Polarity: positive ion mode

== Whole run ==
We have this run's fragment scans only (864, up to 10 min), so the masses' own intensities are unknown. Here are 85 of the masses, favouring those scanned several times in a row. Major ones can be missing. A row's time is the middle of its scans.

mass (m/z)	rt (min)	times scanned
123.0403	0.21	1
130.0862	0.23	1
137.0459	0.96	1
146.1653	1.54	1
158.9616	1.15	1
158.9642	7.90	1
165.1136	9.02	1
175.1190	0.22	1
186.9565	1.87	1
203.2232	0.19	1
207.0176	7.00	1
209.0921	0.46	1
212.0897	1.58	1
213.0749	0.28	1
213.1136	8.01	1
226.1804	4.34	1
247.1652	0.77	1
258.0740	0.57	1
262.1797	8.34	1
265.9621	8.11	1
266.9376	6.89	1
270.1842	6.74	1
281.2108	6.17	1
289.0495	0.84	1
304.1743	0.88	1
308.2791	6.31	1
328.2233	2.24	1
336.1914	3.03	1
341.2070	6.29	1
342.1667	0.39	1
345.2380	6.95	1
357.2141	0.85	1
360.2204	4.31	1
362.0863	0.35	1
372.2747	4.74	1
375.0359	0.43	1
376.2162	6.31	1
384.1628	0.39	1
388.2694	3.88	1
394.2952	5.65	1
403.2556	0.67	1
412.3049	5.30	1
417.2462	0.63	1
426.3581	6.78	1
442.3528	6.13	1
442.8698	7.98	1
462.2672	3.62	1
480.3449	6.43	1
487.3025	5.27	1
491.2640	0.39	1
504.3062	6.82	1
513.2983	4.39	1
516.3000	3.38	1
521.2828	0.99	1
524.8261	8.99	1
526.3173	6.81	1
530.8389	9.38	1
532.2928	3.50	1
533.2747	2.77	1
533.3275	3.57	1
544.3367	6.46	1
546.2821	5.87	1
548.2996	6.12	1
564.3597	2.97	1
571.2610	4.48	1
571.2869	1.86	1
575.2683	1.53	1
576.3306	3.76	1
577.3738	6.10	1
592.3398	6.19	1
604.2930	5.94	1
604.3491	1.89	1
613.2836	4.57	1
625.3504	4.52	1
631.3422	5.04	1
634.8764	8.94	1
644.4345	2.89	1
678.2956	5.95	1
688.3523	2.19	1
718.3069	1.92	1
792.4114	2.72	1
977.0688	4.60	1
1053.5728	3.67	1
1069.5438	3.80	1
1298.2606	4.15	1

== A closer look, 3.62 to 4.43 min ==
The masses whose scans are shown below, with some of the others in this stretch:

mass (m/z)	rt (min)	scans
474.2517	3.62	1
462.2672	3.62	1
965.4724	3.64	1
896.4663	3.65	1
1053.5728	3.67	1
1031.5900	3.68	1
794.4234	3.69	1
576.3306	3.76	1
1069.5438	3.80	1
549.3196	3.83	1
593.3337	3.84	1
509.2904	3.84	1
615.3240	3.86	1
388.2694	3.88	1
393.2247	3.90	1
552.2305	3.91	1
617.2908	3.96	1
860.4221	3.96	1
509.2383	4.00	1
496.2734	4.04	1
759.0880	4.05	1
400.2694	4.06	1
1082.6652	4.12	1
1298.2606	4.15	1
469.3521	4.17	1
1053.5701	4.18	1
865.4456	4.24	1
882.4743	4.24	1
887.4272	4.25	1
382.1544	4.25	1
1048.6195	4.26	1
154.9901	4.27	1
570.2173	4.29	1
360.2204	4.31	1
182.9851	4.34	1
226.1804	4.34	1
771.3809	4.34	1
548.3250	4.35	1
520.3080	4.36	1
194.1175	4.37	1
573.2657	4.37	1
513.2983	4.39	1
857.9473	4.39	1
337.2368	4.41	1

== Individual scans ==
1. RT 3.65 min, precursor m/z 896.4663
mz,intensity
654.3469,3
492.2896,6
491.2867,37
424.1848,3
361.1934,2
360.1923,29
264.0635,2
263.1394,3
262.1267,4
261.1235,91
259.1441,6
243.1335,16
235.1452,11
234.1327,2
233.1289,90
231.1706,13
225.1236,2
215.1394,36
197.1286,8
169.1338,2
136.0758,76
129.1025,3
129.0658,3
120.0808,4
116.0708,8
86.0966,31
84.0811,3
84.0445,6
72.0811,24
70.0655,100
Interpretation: Ion formula probably C47H62N9O9+.
Peak assignments: 70.0655: C4H8N+; 72.0811: C4H10N+; 84.0445: C4H6NO+; 86.0966: C5H12N+; 116.0708: C5H10NO2+; 136.0758: C8H10NO+; 197.1286: C10H17N2O2+; 215.1394: C10H19N2O3+; 231.1706: C11H23N2O3+; 233.1289: C13H17N2O2+; 235.1452: C13H19N2O2+; 243.1335: C11H19N2O4+; 259.1441: C15H19N2O2+; 261.1235: C14H17N2O3+

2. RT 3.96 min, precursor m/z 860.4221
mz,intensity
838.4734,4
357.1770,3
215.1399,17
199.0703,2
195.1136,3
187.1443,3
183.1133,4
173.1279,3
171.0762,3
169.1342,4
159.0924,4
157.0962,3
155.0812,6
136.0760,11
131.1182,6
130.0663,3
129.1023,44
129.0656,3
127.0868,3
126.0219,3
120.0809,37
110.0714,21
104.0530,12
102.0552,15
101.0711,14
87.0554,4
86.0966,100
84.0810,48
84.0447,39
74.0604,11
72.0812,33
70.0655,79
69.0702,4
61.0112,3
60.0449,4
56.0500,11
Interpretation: By mass alone: 136.0760 C8H10NO+, 131.1182 C6H15N2O+, 129.1023 C6H13N2O+, 120.0809 C8H10N+, 110.0714 C5H8N3+, 102.0552 C4H8NO2+, 101.0711 C4H9N2O+, 86.0966 C5H12N+, 84.0810 C5H10N+, 84.0447 C4H6NO+, 74.0604 C3H8NO+, 72.0812 C4H10N+, 70.0655 C4H8N+, 56.0500 C3H6N+. Commonly read as 120.0809 (phenylalanine immonium), 110.0714 (histidine immonium), 86.0966 (leucine or isoleucine immonium), though other structures fit.

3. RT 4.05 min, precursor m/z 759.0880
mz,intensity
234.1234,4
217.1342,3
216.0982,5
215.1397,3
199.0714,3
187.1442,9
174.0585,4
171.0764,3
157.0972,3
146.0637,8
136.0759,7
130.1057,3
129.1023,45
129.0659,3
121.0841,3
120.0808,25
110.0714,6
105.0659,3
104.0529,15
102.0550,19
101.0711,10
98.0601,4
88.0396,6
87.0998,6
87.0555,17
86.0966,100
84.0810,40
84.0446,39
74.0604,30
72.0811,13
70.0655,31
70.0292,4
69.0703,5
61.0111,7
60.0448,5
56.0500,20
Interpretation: By mass alone: 136.0759 C8H10NO+, 129.1023 C6H13N2O+, 120.0808 C8H10N+, 110.0714 C5H8N3+, 102.0550 C4H8NO2+, 101.0711 C4H9N2O+, 88.0396 C3H6NO2+, 87.0555 C3H7N2O+, 86.0966 C5H12N+, 84.0810 C5H10N+, 84.0446 C4H6NO+, 74.0604 C3H8NO+, 72.0811 C4H10N+, 70.0655 C4H8N+, 69.0703 C5H9+, 56.0500 C3H6N+. Commonly read as 120.0808 (phenylalanine immonium), 86.0966 (leucine or isoleucine immonium), 84.0810 (lysine or pipecolate immonium), though other structures fit.

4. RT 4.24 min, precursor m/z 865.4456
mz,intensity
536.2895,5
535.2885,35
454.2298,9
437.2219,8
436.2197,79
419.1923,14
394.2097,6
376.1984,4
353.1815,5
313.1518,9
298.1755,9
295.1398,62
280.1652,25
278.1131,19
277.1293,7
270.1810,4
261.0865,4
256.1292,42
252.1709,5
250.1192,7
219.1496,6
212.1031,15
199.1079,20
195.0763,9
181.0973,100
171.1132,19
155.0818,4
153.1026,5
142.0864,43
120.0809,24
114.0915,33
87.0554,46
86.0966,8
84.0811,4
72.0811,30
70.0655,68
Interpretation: By mass alone: 171.1132 C8H15N2O2+, 153.1026 C8H13N2O+, 142.0864 C7H12NO2+, 120.0809 C8H10N+, 114.0915 C6H12NO+, 87.0554 C3H7N2O+, 86.0966 C5H12N+, 72.0811 C4H10N+, 70.0655 C4H8N+. Commonly read as 120.0809 (phenylalanine immonium), 70.0655 (proline immonium), though other structures fit.

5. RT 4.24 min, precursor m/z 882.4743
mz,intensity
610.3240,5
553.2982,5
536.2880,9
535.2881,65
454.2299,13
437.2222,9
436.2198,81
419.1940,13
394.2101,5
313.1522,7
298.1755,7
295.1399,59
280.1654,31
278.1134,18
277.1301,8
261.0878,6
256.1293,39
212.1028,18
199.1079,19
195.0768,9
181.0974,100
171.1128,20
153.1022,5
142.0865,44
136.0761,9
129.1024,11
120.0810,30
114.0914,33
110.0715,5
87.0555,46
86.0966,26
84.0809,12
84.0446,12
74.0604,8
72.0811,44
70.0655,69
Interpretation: By mass alone: 153.1022 C8H13N2O+, 142.0865 C7H12NO2+, 136.0761 C8H10NO+, 129.1024 C6H13N2O+, 120.0810 C8H10N+, 114.0914 C6H12NO+, 110.0715 C5H8N3+, 87.0555 C3H7N2O+, 86.0966 C5H12N+, 84.0809 C5H10N+, 84.0446 C4H6NO+, 74.0604 C3H8NO+, 72.0811 C4H10N+, 70.0655 C4H8N+. Commonly read as 120.0810 (phenylalanine immonium), 86.0966 (leucine or isoleucine immonium), 70.0655 (proline immonium), though other structures fit.

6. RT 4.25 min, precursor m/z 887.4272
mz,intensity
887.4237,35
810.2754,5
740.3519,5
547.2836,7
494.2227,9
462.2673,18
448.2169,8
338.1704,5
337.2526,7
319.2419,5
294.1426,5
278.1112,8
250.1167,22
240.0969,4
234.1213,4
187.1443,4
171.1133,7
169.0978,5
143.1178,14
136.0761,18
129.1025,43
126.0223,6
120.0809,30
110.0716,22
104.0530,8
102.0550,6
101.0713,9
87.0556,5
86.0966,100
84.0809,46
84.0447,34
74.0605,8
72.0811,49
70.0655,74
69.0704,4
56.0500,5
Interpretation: By mass alone: 171.1133 C8H15N2O2+, 136.0761 C8H10NO+, 129.1025 C6H13N2O+, 120.0809 C8H10N+, 110.0716 C5H8N3+, 102.0550 C4H8NO2+, 101.0713 C4H9N2O+, 86.0966 C5H12N+, 84.0809 C5H10N+, 84.0447 C4H6NO+, 74.0605 C3H8NO+, 72.0811 C4H10N+, 70.0655 C4H8N+. Commonly read as 136.0761 (tyrosine immonium), 120.0809 (phenylalanine immonium), 110.0716 (histidine immonium), though other structures fit.

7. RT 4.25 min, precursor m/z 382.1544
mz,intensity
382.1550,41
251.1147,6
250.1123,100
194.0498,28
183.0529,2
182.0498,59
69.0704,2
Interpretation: [M+H]+ of C16H23N5O4S, probably CSc1nc(NCC=C(C)C)c2ncn(C3OC(CO)C(O)C3O)c2n1. Likely class: Purine nucleosides.
Chance of each structure for C16H23N5O4S [M+H]+: CSc1nc(NCC=C(C)C)c2ncn(C3OC(CO)C(O)C3O)c2n1: 77%; not listed: 23%
Peak assignments: 182.0498: C6H8N5S+; 194.0498: C7H8N5S+ (C9H16O4 lost); 250.1123: C11H16N5S+ from *n1cnc2c(NCC=C(C)C)nc(SC)nc21; 382.1550: C16H24N5O4S+ precursor

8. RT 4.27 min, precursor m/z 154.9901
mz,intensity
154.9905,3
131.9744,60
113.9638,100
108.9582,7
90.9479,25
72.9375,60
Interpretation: Likely inorganic or metal-containing ion.

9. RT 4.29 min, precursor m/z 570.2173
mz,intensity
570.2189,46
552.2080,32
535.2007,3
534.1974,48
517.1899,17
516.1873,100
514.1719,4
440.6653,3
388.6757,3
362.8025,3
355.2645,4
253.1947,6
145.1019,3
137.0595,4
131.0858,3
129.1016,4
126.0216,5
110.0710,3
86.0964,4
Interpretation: Neutral losses: H2O to 552.2080, 2 H2O to 534.1974, 3 H2O to 516.1873.

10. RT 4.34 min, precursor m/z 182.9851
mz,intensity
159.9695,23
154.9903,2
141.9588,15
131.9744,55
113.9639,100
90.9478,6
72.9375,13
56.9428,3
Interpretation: Likely inorganic or metal-containing ion.

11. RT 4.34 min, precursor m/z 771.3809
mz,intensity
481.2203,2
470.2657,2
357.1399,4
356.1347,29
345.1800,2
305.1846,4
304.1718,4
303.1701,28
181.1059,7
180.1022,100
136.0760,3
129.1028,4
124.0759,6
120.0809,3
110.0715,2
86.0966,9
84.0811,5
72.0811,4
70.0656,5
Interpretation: By mass alone: 124.0759 C7H10NO+, 86.0966 C5H12N+, 84.0811 C5H10N+.

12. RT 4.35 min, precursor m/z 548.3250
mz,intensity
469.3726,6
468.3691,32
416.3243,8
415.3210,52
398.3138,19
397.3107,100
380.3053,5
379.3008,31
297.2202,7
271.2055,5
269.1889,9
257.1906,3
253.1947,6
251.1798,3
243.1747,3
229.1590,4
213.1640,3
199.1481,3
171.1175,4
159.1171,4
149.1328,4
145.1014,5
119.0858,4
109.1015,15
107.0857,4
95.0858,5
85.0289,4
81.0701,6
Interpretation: Ion formula probably C27H50NO8S+.

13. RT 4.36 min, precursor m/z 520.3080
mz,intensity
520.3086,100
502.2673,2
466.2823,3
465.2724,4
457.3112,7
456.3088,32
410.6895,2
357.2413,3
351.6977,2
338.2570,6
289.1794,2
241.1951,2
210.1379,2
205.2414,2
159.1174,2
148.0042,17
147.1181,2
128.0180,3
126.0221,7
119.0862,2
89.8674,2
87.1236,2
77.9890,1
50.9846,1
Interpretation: Ion formula probably C27H47NNaO5S+. A better scan would help confirm this.
Peak assignments: 50.9846: CNaO+; 119.0862: C9H11+; 126.0221: C2H8NO3S+; 148.0042: C2H7NNaO3S+; 159.1174: C12H15+; 241.1951: C18H25+; 289.1794: C18H25O3+; 338.2570: C22H35NaO+•; 357.2413: C21H34NaO3+ (C6H13NO2S lost); 456.3088: C26H43NNaO4+ (CH4OS lost); 520.3086: C27H47NNaO5S+ precursor

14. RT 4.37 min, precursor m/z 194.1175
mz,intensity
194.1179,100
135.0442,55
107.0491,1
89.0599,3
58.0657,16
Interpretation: Tentatively (4-carboxyphenyl)methyl-trimethylazanium, C[N+](C)(C)Cc1ccc(C(=O)O)cc1 (C11H16NO2, [M]+).
Chance of each structure for C11H16NO2 [M]+: (4-carboxyphenyl)methyl-trimethylazanium, C[N+](C)(C)Cc1ccc(C(=O)O)cc1: 58%; (3-carboxyphenyl)methyl-trimethylazanium, C[N+](C)(C)Cc1cccc(C(=O)O)c1: 6%; not listed: 36%
Peak assignments: 58.0657: C3H8N+ (C8H8O2 lost); 135.0442: C8H7O2+ (C3H9N lost); 194.1179: C11H16NO2+ precursor

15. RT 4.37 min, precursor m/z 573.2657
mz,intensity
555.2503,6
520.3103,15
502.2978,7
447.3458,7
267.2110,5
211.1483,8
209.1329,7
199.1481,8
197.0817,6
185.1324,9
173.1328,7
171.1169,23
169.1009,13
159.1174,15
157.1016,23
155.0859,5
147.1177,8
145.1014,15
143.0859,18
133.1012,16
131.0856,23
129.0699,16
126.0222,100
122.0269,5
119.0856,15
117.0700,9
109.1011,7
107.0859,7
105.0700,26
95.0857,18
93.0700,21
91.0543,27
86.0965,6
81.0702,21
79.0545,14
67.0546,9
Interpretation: Ion formula probably C29H42NaO10+. The call may need more than this one scan.
Chance of each structure for C29H42O10 [M+Na]+: Neohelmanthicin B, CC=C(C)C(=O)OC(c1cc(OC)c2c(c1)OCO2)C(C)OC(=O)C(C)(O)C(C)OC(=O)CCCCCCC: 37%; not listed: 63%
Peak assignments: 67.0546: C5H7+; 79.0545: C6H7+; 81.0702: C6H9+; 91.0543: C7H7+; 93.0700: C7H9+; 95.0857: C7H11+; 105.0700: C8H9+; 107.0859: C8H11+; 109.1011: C8H13+; 117.0700: C9H9+; 119.0856: C9H11+; 129.0699: C10H9+; 131.0856: C10H11+; 133.1012: C10H13+; 143.0859: C11H11+; 145.1014: C11H13+; 147.1177: C11H15+; 155.0859: C12H11+; 157.1016: C12H13+; 159.1174: C12H15+; 169.1009: C13H13+; 171.1169: C13H15+; 173.1328: C13H17+; 185.1324: C14H17+; 197.0817: C10H13O4+; 199.1481: C15H19+; 209.1329: C16H17+; 211.1483: C16H19+; 267.2110: C20H27+

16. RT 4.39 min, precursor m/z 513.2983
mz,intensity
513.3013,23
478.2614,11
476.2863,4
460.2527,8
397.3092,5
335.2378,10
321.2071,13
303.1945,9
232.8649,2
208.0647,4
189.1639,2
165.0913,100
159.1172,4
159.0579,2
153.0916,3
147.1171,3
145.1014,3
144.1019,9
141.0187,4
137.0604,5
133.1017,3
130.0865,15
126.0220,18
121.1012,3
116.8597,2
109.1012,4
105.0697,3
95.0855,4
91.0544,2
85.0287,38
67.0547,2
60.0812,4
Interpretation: Candidate ion formulas, none certain: C26H45N2O6S+, score 0.21. Neutral losses: H2O + NH3 to 478.2614. By mass alone: 144.1019 C7H14NO2+, 130.0865 C6H12NO2+, 85.0287 C4H5O2+. Commonly read as 85.0287 (the acylcarnitine marker), though other structures fit.

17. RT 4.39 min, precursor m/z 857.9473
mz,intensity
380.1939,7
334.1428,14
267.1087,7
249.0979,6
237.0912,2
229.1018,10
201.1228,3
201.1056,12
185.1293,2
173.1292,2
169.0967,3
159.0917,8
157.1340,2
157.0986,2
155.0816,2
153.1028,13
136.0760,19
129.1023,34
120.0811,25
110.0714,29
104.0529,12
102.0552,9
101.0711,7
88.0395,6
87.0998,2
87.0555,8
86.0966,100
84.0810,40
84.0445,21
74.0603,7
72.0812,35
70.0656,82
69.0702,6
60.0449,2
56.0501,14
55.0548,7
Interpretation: By mass alone: 159.0917 C10H11N2+, 153.1028 C8H13N2O+, 136.0760 C8H10NO+, 129.1023 C6H13N2O+, 120.0811 C8H10N+, 110.0714 C5H8N3+, 102.0552 C4H8NO2+, 101.0711 C4H9N2O+, 88.0395 C3H6NO2+, 87.0555 C3H7N2O+, 86.0966 C5H12N+, 84.0810 C5H10N+, 84.0445 C4H6NO+, 74.0603 C3H8NO+, 72.0812 C4H10N+, 70.0656 C4H8N+, 69.0702 C5H9+, 56.0501 C3H6N+, 55.0548 C4H7+. Commonly read as 136.0760 (tyrosine immonium), 120.0811 (phenylalanine immonium), 110.0714 (histidine immonium), though other structures fit.

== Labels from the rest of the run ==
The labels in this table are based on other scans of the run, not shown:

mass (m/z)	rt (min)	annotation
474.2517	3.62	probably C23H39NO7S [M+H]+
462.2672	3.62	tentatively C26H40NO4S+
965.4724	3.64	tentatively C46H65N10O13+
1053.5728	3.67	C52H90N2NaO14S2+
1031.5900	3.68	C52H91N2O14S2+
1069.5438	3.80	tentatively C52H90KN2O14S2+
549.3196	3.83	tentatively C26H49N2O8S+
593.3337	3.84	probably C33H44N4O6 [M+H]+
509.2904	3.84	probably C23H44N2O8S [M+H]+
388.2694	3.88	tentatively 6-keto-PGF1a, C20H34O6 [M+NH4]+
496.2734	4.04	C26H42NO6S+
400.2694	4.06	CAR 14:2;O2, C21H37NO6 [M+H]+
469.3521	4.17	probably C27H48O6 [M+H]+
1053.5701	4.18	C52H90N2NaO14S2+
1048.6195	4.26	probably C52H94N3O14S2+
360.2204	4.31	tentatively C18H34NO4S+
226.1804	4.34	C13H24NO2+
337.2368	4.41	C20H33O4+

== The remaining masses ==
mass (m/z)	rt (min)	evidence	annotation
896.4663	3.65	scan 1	tentatively C47H62N9O9+
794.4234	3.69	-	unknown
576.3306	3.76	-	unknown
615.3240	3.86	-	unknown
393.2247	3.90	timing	probably [M+Na]+ of the molecule that gives 388.2694 (tentatively 6-keto-PGF1a)
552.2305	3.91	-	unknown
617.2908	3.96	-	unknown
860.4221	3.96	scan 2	unknown
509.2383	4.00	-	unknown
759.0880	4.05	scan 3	unknown
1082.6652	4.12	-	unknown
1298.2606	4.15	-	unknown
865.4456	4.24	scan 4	unknown
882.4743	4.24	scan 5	unknown
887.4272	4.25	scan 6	unknown
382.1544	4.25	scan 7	likely CSc1nc(NCC=C(C)C)c2ncn(C3OC(CO)C(O)C3O)c2n1, C16H23N5O4S [M+H]+
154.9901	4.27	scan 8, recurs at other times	probably an inorganic or metal-containing ion (perhaps background, or a peak's tail)
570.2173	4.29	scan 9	unknown
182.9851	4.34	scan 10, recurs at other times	probably an inorganic or metal-containing ion (perhaps background, or a peak's tail)
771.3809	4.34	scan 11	unknown
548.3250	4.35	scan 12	tentatively C27H50NO8S+
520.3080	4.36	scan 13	tentatively C27H47NNaO5S+
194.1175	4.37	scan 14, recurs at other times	tentatively (4-carboxyphenyl)methyl-trimethylazanium, C11H16NO2 [M]+, usually a lab contaminant (perhaps background, or a peak's tail)
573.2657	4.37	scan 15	tentatively C29H42NaO10+
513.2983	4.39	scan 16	unknown
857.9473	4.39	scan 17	unknown

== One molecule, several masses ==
- At 3.88 min, 2 masses probably come from one molecule, tentatively 6-keto-PGF1a (C20H34O6): 388.2694 [M+NH4]+ and 393.2247 [M+Na]+.